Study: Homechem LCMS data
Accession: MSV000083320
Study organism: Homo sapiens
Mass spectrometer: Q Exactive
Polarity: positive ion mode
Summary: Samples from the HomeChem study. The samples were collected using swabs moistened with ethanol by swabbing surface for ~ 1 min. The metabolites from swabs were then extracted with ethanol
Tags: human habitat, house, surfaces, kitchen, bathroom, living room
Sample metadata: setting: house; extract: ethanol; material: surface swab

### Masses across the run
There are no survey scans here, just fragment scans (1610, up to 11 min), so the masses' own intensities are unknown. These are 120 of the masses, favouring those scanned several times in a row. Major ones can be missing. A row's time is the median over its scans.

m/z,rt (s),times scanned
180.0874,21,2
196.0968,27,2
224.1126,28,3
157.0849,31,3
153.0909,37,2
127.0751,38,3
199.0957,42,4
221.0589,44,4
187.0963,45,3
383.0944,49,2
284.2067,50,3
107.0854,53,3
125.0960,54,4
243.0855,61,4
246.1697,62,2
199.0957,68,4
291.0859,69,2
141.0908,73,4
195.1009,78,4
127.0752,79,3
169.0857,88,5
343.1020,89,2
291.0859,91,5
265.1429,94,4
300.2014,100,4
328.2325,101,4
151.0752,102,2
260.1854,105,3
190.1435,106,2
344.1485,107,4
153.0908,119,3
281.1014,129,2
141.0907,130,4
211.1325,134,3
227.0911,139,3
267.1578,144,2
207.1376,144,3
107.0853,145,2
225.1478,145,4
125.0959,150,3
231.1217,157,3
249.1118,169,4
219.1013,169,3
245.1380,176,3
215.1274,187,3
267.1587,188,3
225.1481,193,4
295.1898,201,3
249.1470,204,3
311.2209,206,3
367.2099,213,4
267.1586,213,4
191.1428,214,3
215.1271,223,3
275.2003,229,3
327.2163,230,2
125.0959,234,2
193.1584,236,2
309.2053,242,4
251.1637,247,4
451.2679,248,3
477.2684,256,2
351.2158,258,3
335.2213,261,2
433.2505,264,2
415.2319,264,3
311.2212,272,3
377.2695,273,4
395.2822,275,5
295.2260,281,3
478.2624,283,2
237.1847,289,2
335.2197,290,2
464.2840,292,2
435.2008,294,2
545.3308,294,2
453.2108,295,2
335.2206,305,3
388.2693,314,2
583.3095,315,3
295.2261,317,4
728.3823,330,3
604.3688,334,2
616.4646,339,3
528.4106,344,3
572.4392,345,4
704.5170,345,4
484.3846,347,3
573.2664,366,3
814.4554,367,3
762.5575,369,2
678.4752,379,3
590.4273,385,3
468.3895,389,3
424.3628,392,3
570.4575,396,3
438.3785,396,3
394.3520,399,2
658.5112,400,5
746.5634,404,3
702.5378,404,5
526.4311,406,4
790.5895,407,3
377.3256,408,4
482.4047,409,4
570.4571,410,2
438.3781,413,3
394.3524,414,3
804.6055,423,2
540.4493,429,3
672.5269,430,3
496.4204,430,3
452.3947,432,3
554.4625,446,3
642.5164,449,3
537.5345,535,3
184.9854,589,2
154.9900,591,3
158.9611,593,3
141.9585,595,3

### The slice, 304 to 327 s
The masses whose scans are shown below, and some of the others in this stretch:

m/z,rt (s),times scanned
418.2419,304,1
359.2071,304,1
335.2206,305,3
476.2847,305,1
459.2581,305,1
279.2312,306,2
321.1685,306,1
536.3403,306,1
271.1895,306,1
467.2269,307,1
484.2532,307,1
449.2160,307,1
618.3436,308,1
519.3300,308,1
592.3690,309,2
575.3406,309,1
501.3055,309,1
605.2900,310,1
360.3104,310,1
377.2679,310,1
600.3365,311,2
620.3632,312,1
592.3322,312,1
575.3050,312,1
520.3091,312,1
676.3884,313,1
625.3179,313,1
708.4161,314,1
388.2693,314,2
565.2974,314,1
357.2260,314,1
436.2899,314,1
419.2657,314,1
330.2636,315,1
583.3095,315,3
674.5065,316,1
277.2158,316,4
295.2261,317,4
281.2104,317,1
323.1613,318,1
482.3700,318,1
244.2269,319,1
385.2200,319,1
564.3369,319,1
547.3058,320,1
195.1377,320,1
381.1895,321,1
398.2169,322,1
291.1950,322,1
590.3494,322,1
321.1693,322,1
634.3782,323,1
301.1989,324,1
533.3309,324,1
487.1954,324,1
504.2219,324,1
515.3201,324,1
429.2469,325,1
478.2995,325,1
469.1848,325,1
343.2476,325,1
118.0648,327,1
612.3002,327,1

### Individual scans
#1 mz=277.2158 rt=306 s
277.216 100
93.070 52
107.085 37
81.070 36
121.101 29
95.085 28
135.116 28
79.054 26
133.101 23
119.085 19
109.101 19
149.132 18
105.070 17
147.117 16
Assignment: Ion formula C18H29O2+; adduct and structure open. Estimated probability 1.00.
Fragment ions: 79.054 C6H7+ | 81.070 C6H9+ | 93.070 C7H9+ | 95.085 C7H11+ | 105.070 C8H9+ | 107.085 C8H11+ | 109.101 C8H13+ | 119.085 C9H11+ | 121.101 C9H13+ | 133.101 C10H13+ | 135.116 C10H15+ | 147.117 C11H15+ | 149.132 C11H17+ | 277.216 C18H29O2+ precursor

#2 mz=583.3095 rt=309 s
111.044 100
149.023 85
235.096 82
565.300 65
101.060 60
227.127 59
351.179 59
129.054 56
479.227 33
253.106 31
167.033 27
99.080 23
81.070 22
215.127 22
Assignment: Tentative composition C30H47O11+. Another ion of the same compound would help confirm this. Estimated probability 0.73.
Fragment ions: 81.070 C6H9+ | 99.080 C6H11O+ | 101.060 C5H9O2+ | 111.044 C6H7O2+ | 129.054 C6H9O3+ | 149.023 C8H5O3+ | 167.033 C8H7O4+ | 215.127 C11H19O4+ | 227.127 C12H19O4+ | 235.096 C13H15O4+ | 253.106 C13H17O5+ | 351.179 C19H27O6+ | 479.227 C25H35O9+ | 565.300 C30H45O10+ loss of H2O

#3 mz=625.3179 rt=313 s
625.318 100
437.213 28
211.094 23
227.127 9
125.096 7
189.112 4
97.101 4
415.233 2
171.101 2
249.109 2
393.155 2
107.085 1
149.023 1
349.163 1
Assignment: Tentative composition C30H50NaO12+.
Fragment ions: 97.101 C7H13+ | 107.085 C8H11+ | 125.096 C8H13O+ | 149.023 C8H5O3+ | 171.101 C9H15O3+ | 189.112 C9H17O4+ | 211.094 C9H16NaO4+ | 227.127 C12H19O4+ | 249.109 C12H18NaO4+ | 349.163 C19H25O6+ | 415.233 C21H35O8+ | 437.213 C21H34NaO8+ | 625.318 C30H50NaO12+ precursor

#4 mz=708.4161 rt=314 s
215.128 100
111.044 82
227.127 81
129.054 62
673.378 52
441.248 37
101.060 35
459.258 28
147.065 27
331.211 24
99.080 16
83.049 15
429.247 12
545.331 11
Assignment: Likely formula C34H58O14 ([M+NH4]+, ion C34H62NO14+). Estimated probability 0.96. Likely class: Carboxylic acids and derivatives.
Fragment ions: 83.049 C5H7O+ | 99.080 C6H11O+ | 101.060 C5H9O2+ | 111.044 C6H7O2+ | 129.054 C6H9O3+ | 147.065 C6H11O4+ | 215.128 C11H19O4+ | 227.127 C12H19O4+ | 331.211 C17H31O6+ | 429.247 C22H37O8+ | 441.248 C23H37O8+ | 459.258 C23H39O9+ | 545.331 C28H49O10+ | 673.378 C34H57O13+ loss of H2O + NH3

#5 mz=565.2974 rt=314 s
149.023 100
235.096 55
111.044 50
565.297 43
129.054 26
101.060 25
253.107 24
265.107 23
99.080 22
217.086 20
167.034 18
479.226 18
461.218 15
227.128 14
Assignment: Formula candidates: C28H46NaO10+, score 0.20. By mass alone: 129.054 C6H9O3+, 111.044 C6H7O2+, 101.060 C5H9O2+, 99.080 C6H11O+.

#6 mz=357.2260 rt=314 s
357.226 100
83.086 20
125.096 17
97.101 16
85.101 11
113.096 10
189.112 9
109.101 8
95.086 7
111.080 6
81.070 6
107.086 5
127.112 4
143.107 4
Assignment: By mass alone: 143.107 C8H15O2+, 127.112 C8H15O+, 125.096 C8H13O+, 113.096 C7H13O+, 111.080 C7H11O+, 109.101 C8H13+, 107.086 C8H11+, 97.101 C7H13+, 95.086 C7H11+, 85.101 C6H13+, 83.086 C6H11+, 81.070 C6H9+.

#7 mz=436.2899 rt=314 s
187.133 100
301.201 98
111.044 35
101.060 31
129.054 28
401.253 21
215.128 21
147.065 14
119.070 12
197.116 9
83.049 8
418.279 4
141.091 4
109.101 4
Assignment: Ion formula C21H42NO8+; adduct and structure open. Estimated probability 1.00. Likely class: Fatty Acyls.
Fragment ions: 83.049 C5H7O+ | 101.060 C5H9O2+ | 111.044 C6H7O2+ | 119.070 C5H11O3+ | 129.054 C6H9O3+ | 147.065 C6H11O4+ | 187.133 C10H19O3+ | 197.116 C11H17O3+ | 215.128 C11H19O4+ | 301.201 C16H29O5+ | 401.253 C21H37O7+ loss of H2O + NH3 | 418.279 C21H40NO7+ loss of H2O

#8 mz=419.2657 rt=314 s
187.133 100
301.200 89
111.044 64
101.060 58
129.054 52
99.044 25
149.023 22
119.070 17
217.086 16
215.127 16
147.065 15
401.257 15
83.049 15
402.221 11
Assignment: By mass alone: 129.054 C6H9O3+, 119.070 C5H11O3+, 111.044 C6H7O2+, 101.060 C5H9O2+, 99.044 C5H7O2+, 83.049 C5H7O+.

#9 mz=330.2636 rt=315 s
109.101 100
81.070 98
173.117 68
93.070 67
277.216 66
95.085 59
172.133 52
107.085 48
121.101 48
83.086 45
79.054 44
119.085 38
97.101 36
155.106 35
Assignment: Ion formula C18H36NO4+; adduct and structure open. Estimated probability 1.00.
Fragment ions: 79.054 C6H7+ | 81.070 C6H9+ | 83.086 C6H11+ | 93.070 C7H9+ | 95.085 C7H11+ | 97.101 C7H13+ | 107.085 C8H11+ | 109.101 C8H13+ | 119.085 C9H11+ | 121.101 C9H13+ | 155.106 C9H15O2+ | 172.133 C9H18NO2+ | 173.117 C9H17O3+ | 277.216 C18H29O2+ loss of 2 H2O + NH3

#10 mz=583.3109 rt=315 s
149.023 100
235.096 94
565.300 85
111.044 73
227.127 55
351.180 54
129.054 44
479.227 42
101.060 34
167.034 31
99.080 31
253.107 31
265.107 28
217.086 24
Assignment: Tentative composition C30H47O11+. Another ion of the same compound would help confirm this. Estimated probability 0.75.
Fragment ions: 99.080 C6H11O+ | 101.060 C5H9O2+ | 111.044 C6H7O2+ | 129.054 C6H9O3+ | 149.023 C8H5O3+ | 167.034 C8H7O4+ | 217.086 C13H13O3+ | 227.127 C12H19O4+ | 235.096 C13H15O4+ | 253.107 C13H17O5+ | 265.107 C14H17O5+ | 351.180 C19H27O6+ | 479.227 C25H35O9+ | 565.300 C30H45O10+ loss of H2O

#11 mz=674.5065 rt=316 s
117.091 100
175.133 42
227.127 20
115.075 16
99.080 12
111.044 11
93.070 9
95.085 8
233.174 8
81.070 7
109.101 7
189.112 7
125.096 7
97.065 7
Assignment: Tentatively PPG (11), CC(O)COC(C)COC(C)COC(C)COC(C)COC(C)COC(C)COC(C)COC(C)COC(C)COC(C)CO or a related isomer (C33H68O12, [M+NH4]+). This scan alone may not settle the call. Estimated probability 0.68.
Fragment ions: 81.070 C6H9+ | 93.070 C7H9+ | 95.085 C7H11+ | 97.065 C6H9O+ | 99.080 C6H11O+ | 109.101 C8H13+ | 111.044 C6H7O2+ | 115.075 C6H11O2+ | 117.091 C6H13O2+ | 125.096 C8H13O+ | 175.133 C9H19O3+ | 189.112 C9H17O4+ | 227.127 C12H19O4+ | 233.174 C12H25O4+
Ranked candidates for C33H68O12 [M+NH4]+: PPG (11), CC(O)COC(C)COC(C)COC(C)COC(C)COC(C)COC(C)COC(C)COC(C)COC(C)COC(C)CO, p=32% | other, p=68%

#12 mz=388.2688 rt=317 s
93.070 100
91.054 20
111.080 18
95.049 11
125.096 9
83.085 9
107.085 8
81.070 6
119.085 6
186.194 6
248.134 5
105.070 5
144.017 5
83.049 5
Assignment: Ion formula C20H38NO6+; adduct and structure open. Estimated probability 0.91.
Fragment ions: 81.070 C6H9+ | 83.049 C5H7O+ | 83.085 C6H11+ | 91.054 C7H7+ | 93.070 C7H9+ | 95.049 C6H7O+ | 105.070 C8H9+ | 107.085 C8H11+ | 111.080 C7H11O+ | 119.085 C9H11+ | 125.096 C8H13O+

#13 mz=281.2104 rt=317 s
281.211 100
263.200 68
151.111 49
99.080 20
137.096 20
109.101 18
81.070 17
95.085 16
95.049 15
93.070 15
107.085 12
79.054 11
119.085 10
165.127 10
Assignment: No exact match. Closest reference: FA 18:2;O ([M+H]+ 297.2424), shifted by -16.0313 (-CH4). 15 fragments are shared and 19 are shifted. Likely C17H28O3, observed as [M+H]+. The link is tentative.
Fragment ions: 79.054 C6H7+ | 81.070 C6H9+ | 93.070 C7H9+ | 95.049 C6H7O+ | 95.085 C7H11+ | 99.080 C6H11O+ | 107.085 C8H11+ | 109.101 C8H13+ | 119.085 C9H11+ | 137.096 C9H13O+ | 151.111 C10H15O+ | 165.127 C11H17O+ | 263.200 C17H27O2+ loss of H2O | 281.211 C17H29O3+ precursor

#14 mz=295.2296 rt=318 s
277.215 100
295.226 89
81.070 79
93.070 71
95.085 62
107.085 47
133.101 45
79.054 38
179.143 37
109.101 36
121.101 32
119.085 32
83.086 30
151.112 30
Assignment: By mass alone: 95.085 C7H11+, 93.070 C7H9+, 83.086 C6H11+, 81.070 C6H9+, 79.054 C6H7+.

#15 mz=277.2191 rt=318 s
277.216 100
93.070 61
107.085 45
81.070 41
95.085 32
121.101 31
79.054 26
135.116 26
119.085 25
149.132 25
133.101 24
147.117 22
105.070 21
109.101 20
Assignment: Formula candidates: C15H33O2S+, score 0.17.

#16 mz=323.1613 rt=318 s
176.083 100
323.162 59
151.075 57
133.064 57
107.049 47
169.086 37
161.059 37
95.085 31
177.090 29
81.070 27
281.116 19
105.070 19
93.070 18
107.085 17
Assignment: Formula candidates: C14H28O6P+, score 0.44; C19H24NaO3+, score 0.12. By mass alone: 169.086 C9H13O3+, 151.075 C9H11O2+, 107.085 C8H11+, 107.049 C7H7O+, 105.070 C8H9+, 95.085 C7H11+, 93.070 C7H9+, 81.070 C6H9+.

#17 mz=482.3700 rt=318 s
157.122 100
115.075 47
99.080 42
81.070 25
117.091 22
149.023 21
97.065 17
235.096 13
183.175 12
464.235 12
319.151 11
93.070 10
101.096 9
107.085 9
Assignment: Likely formula C24H48O8 ([M+NH4]+, ion C24H52NO8+). Estimated probability 0.90.
Fragment ions: 81.070 C6H9+ | 93.070 C7H9+ | 97.065 C6H9O+ | 99.080 C6H11O+ | 101.096 C6H13O+ | 107.085 C8H11+ | 115.075 C6H11O2+ | 117.091 C6H13O2+ | 149.023 C8H5O3+ | 157.122 C9H17O2+ | 183.175 C12H23O+

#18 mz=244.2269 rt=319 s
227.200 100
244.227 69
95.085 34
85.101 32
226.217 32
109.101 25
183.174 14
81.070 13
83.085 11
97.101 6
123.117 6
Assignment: Tentatively N-lauroylethanolamine, CCCCCCCCCCCC(=O)NCCO or a related isomer (C14H29NO2, [M+H]+). Estimated probability 0.52. Likely class: Organonitrogen compounds.
Fragment ions: 81.070 C6H9+ | 83.085 C6H11+ | 85.101 C6H13+ | 95.085 C7H11+ | 97.101 C7H13+ | 109.101 C8H13+ | 123.117 C9H15+ | 183.174 C12H23O+ loss of C2H7NO | 226.217 C14H28NO+ loss of H2O | 227.200 C14H27O2+ loss of NH3 | 244.227 C14H30NO2+ precursor

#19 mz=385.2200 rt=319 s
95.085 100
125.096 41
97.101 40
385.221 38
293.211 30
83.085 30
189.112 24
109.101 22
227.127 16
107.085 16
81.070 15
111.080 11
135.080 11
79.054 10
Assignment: By mass alone: 135.080 C9H11O+, 125.096 C8H13O+, 111.080 C7H11O+, 109.101 C8H13+, 107.085 C8H11+, 97.101 C7H13+, 95.085 C7H11+, 83.085 C6H11+, 81.070 C6H9+, 79.054 C6H7+.

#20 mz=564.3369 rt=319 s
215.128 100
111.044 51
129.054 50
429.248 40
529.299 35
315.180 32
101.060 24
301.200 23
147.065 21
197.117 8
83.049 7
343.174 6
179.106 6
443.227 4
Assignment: Likely formula C27H46O11 ([M+NH4]+, ion C27H50NO11+). Estimated probability 0.98.
Fragment ions: 83.049 C5H7O+ | 101.060 C5H9O2+ | 111.044 C6H7O2+ | 129.054 C6H9O3+ | 147.065 C6H11O4+ | 179.106 C11H15O2+ | 197.117 C11H17O3+ | 215.128 C11H19O4+ | 301.200 C16H29O5+ | 315.180 C16H27O6+ | 343.174 C17H27O7+ | 429.248 C22H37O8+ | 529.299 C27H45O10+ loss of H2O + NH3

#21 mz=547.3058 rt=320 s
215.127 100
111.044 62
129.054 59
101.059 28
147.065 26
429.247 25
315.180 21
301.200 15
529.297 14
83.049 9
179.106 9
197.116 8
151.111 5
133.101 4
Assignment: By mass alone: 147.065 C6H11O4+, 129.054 C6H9O3+, 111.044 C6H7O2+, 101.059 C5H9O2+, 83.049 C5H7O+.

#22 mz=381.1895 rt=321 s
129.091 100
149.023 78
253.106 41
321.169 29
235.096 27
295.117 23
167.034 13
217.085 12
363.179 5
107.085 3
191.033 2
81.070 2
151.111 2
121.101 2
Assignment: Likely formula C20H28O7 ([M+H]+, ion C20H29O7+). Estimated probability 0.81. Likely class: Benzene and substituted derivatives.
Fragment ions: 129.091 C7H13O2+ | 149.023 C8H5O3+ | 167.034 C8H7O4+ | 217.085 C13H13O3+ | 235.096 C13H15O4+ | 253.106 C13H17O5+ | 295.117 C15H19O6+ loss of C5H10O | 321.169 C18H25O5+ loss of C2H4O2 | 363.179 C20H27O6+ loss of H2O

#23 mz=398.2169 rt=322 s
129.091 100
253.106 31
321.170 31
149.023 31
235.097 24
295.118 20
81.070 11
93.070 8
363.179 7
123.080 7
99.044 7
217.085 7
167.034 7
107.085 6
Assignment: Appears at about the same time as scan 22, and the two masses fit one molecule, C20H28O7, as [M+H]+ there and [M+NH4]+ here. That would make the ion C20H32NO7+.
Fragment ions: 81.070 C6H9+ | 93.070 C7H9+ | 99.044 C5H7O2+ | 107.085 C8H11+ | 123.080 C8H11O+ | 129.091 C7H13O2+ | 149.023 C8H5O3+ | 167.034 C8H7O4+ | 217.085 C13H13O3+ | 235.097 C13H15O4+ | 253.106 C13H17O5+ | 295.118 C15H19O6+ | 321.170 C18H25O5+ loss of C2H7NO2 | 363.179 C20H27O6+ loss of H2O + NH3

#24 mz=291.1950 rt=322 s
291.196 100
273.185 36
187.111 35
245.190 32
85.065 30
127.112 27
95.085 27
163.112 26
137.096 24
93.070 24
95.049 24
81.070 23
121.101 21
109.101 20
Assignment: Ion formula C18H27O3+; adduct and structure open. Estimated probability 1.00.
Fragment ions: 81.070 C6H9+ | 85.065 C5H9O+ | 93.070 C7H9+ | 95.049 C6H7O+ | 95.085 C7H11+ | 109.101 C8H13+ | 121.101 C9H13+ | 127.112 C8H15O+ | 137.096 C9H13O+ | 163.112 C11H15O+ | 187.111 C13H15O+ | 245.190 C17H25O+ loss of CH2O2 | 273.185 C18H25O2+ loss of H2O | 291.196 C18H27O3+ precursor

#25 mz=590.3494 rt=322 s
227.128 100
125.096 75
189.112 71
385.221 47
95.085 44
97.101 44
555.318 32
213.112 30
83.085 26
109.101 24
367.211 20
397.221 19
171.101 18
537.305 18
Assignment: By mass alone: 171.101 C9H15O3+, 125.096 C8H13O+, 109.101 C8H13+, 97.101 C7H13+, 95.085 C7H11+, 83.085 C6H11+.

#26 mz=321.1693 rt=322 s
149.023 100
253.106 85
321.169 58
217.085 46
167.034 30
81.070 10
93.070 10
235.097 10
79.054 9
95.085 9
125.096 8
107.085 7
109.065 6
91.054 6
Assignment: Tentative composition C18H25O5+. Estimated probability 0.89.
Fragment ions: 79.054 C6H7+ | 81.070 C6H9+ | 91.054 C7H7+ | 93.070 C7H9+ | 95.085 C7H11+ | 107.085 C8H11+ | 109.065 C7H9O+ | 125.096 C8H13O+ | 149.023 C8H5O3+ | 167.034 C8H7O4+ | 217.085 C13H13O3+ | 235.097 C13H15O4+ loss of C5H10O | 253.106 C13H17O5+ loss of C5H8 | 321.169 C18H25O5+ precursor

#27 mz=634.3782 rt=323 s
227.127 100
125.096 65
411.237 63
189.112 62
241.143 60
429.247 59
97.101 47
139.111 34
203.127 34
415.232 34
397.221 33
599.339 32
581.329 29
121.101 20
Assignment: Tentative composition C31H56NO12+.
Fragment ions: 97.101 C7H13+ | 121.101 C9H13+ | 125.096 C8H13O+ | 139.111 C9H15O+ | 189.112 C9H17O4+ | 203.127 C10H19O4+ | 227.127 C12H19O4+ | 241.143 C13H21O4+ | 397.221 C21H33O7+ | 411.237 C22H35O7+ | 415.232 C21H35O8+ | 429.247 C22H37O8+ | 581.329 C31H49O10+ loss of 2 H2O + NH3

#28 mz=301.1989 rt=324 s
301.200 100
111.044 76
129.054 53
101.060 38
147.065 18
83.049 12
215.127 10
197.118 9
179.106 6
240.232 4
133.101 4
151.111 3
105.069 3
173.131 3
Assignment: Ion formula C16H29O5+; adduct and structure open. Estimated probability 0.98.
Fragment ions: 83.049 C5H7O+ | 101.060 C5H9O2+ | 111.044 C6H7O2+ | 129.054 C6H9O3+ | 133.101 C10H13+ | 147.065 C6H11O4+ | 197.118 C11H17O3+ | 215.127 C11H19O4+ loss of C5H10O | 301.200 C16H29O5+ precursor

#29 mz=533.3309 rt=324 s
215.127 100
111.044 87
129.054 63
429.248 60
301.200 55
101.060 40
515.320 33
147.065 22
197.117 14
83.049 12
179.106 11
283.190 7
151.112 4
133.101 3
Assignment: Likely formula C27H48O10 ([M+H]+, ion C27H49O10+). Estimated probability 0.96.
Fragment ions: 83.049 C5H7O+ | 101.060 C5H9O2+ | 111.044 C6H7O2+ | 129.054 C6H9O3+ | 147.065 C6H11O4+ | 179.106 C11H15O2+ | 197.117 C11H17O3+ | 215.127 C11H19O4+ | 283.190 C16H27O4+ | 301.200 C16H29O5+ | 429.248 C22H37O8+ | 515.320 C27H47O9+ loss of H2O

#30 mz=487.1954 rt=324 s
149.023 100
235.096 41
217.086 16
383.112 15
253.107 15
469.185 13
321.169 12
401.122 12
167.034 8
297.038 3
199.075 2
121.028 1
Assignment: Ion formula C26H31O9+; adduct and structure open. Estimated probability 0.94.
Fragment ions: 149.023 C8H5O3+ | 167.034 C8H7O4+ | 217.086 C13H13O3+ | 235.096 C13H15O4+ | 253.107 C13H17O5+ | 321.169 C18H25O5+ | 383.112 C21H19O7+ | 401.122 C21H21O8+ loss of C5H10O | 469.185 C26H29O8+ loss of H2O

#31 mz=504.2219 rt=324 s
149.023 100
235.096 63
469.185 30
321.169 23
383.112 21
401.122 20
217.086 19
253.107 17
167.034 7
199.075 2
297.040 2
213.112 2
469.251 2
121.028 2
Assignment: Likely formula C26H30O9 ([M+NH4]+, ion C26H34NO9+). Estimated probability 0.99.
Fragment ions: 149.023 C8H5O3+ | 167.034 C8H7O4+ | 217.086 C13H13O3+ | 235.096 C13H15O4+ | 253.107 C13H17O5+ | 321.169 C18H25O5+ | 401.122 C21H21O8+ | 469.185 C26H29O8+ loss of H2O + NH3

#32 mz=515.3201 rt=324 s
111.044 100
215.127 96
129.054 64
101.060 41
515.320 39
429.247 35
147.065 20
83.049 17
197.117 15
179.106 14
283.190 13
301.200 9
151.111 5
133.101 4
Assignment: Comes out with scan 29, and the two masses fit one molecule, C27H48O10, as [M+H]+ there and [M+H-H2O]+ here. So this ion is probably C27H47O9+.
Fragment ions: 83.049 C5H7O+ | 101.060 C5H9O2+ | 111.044 C6H7O2+ | 129.054 C6H9O3+ | 133.101 C10H13+ | 147.065 C6H11O4+ | 151.111 C10H15O+ | 179.106 C11H15O2+ | 197.117 C11H17O3+ | 215.127 C11H19O4+ | 283.190 C16H27O4+ | 301.200 C16H29O5+ | 429.247 C22H37O8+ loss of C5H10O | 515.320 C27H47O9+ precursor

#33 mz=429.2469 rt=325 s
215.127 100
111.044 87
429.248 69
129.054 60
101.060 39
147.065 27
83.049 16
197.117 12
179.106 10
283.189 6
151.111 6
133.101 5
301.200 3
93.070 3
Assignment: Ion formula C22H37O8+; adduct and structure open. Estimated probability 0.99.
Fragment ions: 83.049 C5H7O+ | 101.060 C5H9O2+ | 111.044 C6H7O2+ | 129.054 C6H9O3+ | 133.101 C10H13+ | 147.065 C6H11O4+ | 151.111 C10H15O+ | 179.106 C11H15O2+ | 197.117 C11H17O3+ | 215.127 C11H19O4+ | 283.189 C16H27O4+ | 429.248 C22H37O8+ precursor

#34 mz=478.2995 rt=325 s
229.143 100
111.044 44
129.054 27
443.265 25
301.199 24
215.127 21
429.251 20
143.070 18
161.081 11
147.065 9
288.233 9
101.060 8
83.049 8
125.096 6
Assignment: Likely formula C23H40O9 ([M+NH4]+, ion C23H44NO9+). Estimated probability 0.97.
Fragment ions: 83.049 C5H7O+ | 101.060 C5H9O2+ | 111.044 C6H7O2+ | 125.096 C8H13O+ | 129.054 C6H9O3+ | 143.070 C7H11O3+ | 147.065 C6H11O4+ | 161.081 C7H13O4+ | 215.127 C11H19O4+ | 229.143 C12H21O4+ | 443.265 C23H39O8+ loss of H2O + NH3

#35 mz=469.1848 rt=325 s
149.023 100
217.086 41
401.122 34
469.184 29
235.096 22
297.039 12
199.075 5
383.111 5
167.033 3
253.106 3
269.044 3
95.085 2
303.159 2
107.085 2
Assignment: Comes out with scan 31, and the two masses fit one molecule, C26H30O9, as [M+NH4]+ there and [M+H-H2O]+ here. The ion is then C26H29O8+.
Fragment ions: 149.023 C8H5O3+ | 199.075 C13H11O2+ | 217.086 C13H13O3+ | 235.096 C13H15O4+ | 297.039 C16H9O6+ | 383.111 C21H19O7+ loss of C5H10O | 401.122 C21H21O8+ loss of C5H8 | 469.184 C26H29O8+ precursor

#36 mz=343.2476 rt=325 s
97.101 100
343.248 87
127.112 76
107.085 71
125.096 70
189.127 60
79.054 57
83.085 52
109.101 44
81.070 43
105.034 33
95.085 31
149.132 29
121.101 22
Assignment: Tentative composition C19H35O5+.
Fragment ions: 79.054 C6H7+ | 81.070 C6H9+ | 83.085 C6H11+ | 95.085 C7H11+ | 97.101 C7H13+ | 105.034 C7H5O+ | 107.085 C8H11+ | 109.101 C8H13+ | 121.101 C9H13+ | 125.096 C8H13O+ | 127.112 C8H15O+ | 149.132 C11H17+ | 343.248 C19H35O5+ precursor

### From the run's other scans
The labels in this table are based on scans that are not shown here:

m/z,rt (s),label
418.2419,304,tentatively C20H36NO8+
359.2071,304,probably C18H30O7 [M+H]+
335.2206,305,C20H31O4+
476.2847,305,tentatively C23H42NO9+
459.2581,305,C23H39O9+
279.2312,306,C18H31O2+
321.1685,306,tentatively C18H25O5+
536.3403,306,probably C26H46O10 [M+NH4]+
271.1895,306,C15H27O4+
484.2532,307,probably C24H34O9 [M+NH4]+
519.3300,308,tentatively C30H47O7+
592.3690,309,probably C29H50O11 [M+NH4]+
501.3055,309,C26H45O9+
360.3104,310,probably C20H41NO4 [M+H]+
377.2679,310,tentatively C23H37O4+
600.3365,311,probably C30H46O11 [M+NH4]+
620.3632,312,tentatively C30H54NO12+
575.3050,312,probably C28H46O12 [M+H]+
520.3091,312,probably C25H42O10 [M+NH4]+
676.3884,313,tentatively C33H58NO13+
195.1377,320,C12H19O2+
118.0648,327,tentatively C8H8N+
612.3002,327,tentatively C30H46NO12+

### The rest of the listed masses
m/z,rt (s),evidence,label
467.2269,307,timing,probably [M+H]+ of the molecule that gives 484.2532 (C24H34O9)
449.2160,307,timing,probably [M+H-H2O]+ of the molecule that gives 484.2532 (C24H34O9)
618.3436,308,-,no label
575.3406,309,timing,probably [M+H]+ of the molecule that gives 592.3690 (C29H50O11)
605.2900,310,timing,probably [M+Na]+ of the molecule that gives 600.3365 (C30H46O11)
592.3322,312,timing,probably [M+NH4]+ of the molecule that gives 575.3050 (C28H46O12)
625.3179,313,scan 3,tentatively C30H50NaO12+
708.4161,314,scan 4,probably C34H58O14 [M+NH4]+
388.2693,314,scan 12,C20H38NO6+
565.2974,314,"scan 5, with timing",probably [M+H-H2O]+ of the molecule that gives 600.3365 (C30H46O11)
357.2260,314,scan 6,no label
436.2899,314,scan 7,C21H42NO8+
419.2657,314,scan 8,no label
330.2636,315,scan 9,C18H36NO4+
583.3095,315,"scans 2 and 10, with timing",probably [M+H]+ of the molecule that gives 600.3365 (C30H46O11)
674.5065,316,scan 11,"tentatively PPG (11) or an isomer, C33H68O12 [M+NH4]+, usually a lab contaminant"
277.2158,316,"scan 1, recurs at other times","C18H29O2+ (perhaps background, or a peak's tail)"
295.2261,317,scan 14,no label
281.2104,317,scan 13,probably C17H28O3 [M+H]+
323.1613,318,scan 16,no label
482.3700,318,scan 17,probably C24H48O8 [M+NH4]+
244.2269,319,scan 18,"tentatively N-lauroylethanolamine or an isomer, C14H29NO2 [M+H]+"
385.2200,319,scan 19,no label
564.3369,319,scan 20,probably C27H46O11 [M+NH4]+
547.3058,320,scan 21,no label
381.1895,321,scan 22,probably C20H28O7 [M+H]+
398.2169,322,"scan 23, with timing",probably [M+NH4]+ of the molecule that gives 381.1895 (C20H28O7)
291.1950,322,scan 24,C18H27O3+
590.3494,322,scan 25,no label
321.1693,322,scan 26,tentatively C18H25O5+
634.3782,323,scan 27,tentatively C31H56NO12+
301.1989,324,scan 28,C16H29O5+
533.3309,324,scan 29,probably C27H48O10 [M+H]+
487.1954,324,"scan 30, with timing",probably [M+H]+ of the molecule that gives 504.2219 (C26H30O9)
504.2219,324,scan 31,probably C26H30O9 [M+NH4]+
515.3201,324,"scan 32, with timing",probably [M+H-H2O]+ of the molecule that gives 533.3309 (C27H48O10)
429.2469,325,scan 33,C22H37O8+
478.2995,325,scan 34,probably C23H40O9 [M+NH4]+
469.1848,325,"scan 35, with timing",probably [M+H-H2O]+ of the molecule that gives 504.2219 (C26H30O9)
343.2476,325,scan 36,tentatively C19H35O5+

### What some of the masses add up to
- At 307 s, 3 masses probably come from one molecule, C24H34O9: 484.2532 [M+NH4]+, 467.2269 [M+H]+ and 449.2160 [M+H-H2O]+.
- At 309 s, 2 masses probably come from one molecule, C29H50O11: 592.3690 [M+NH4]+ and 575.3406 [M+H]+.
- At 311 s, 4 masses probably come from one molecule, C30H46O11: 600.3365 [M+NH4]+, 583.3095 [M+H]+, 605.2900 [M+Na]+ and 565.2974 [M+H-H2O]+.
- At 312 s, 2 masses probably come from one molecule, C28H46O12: 575.3050 [M+H]+ and 592.3322 [M+NH4]+.
- At 321 s, 2 masses probably come from one molecule, C20H28O7: 381.1895 [M+H]+ and 398.2169 [M+NH4]+.
- At 324 s, 2 masses probably come from one molecule, C27H48O10: 533.3309 [M+H]+ and 515.3201 [M+H-H2O]+.
- At 324 s, 3 masses probably come from one molecule, C26H30O9: 504.2219 [M+NH4]+, 487.1954 [M+H]+ and 469.1848 [M+H-H2O]+.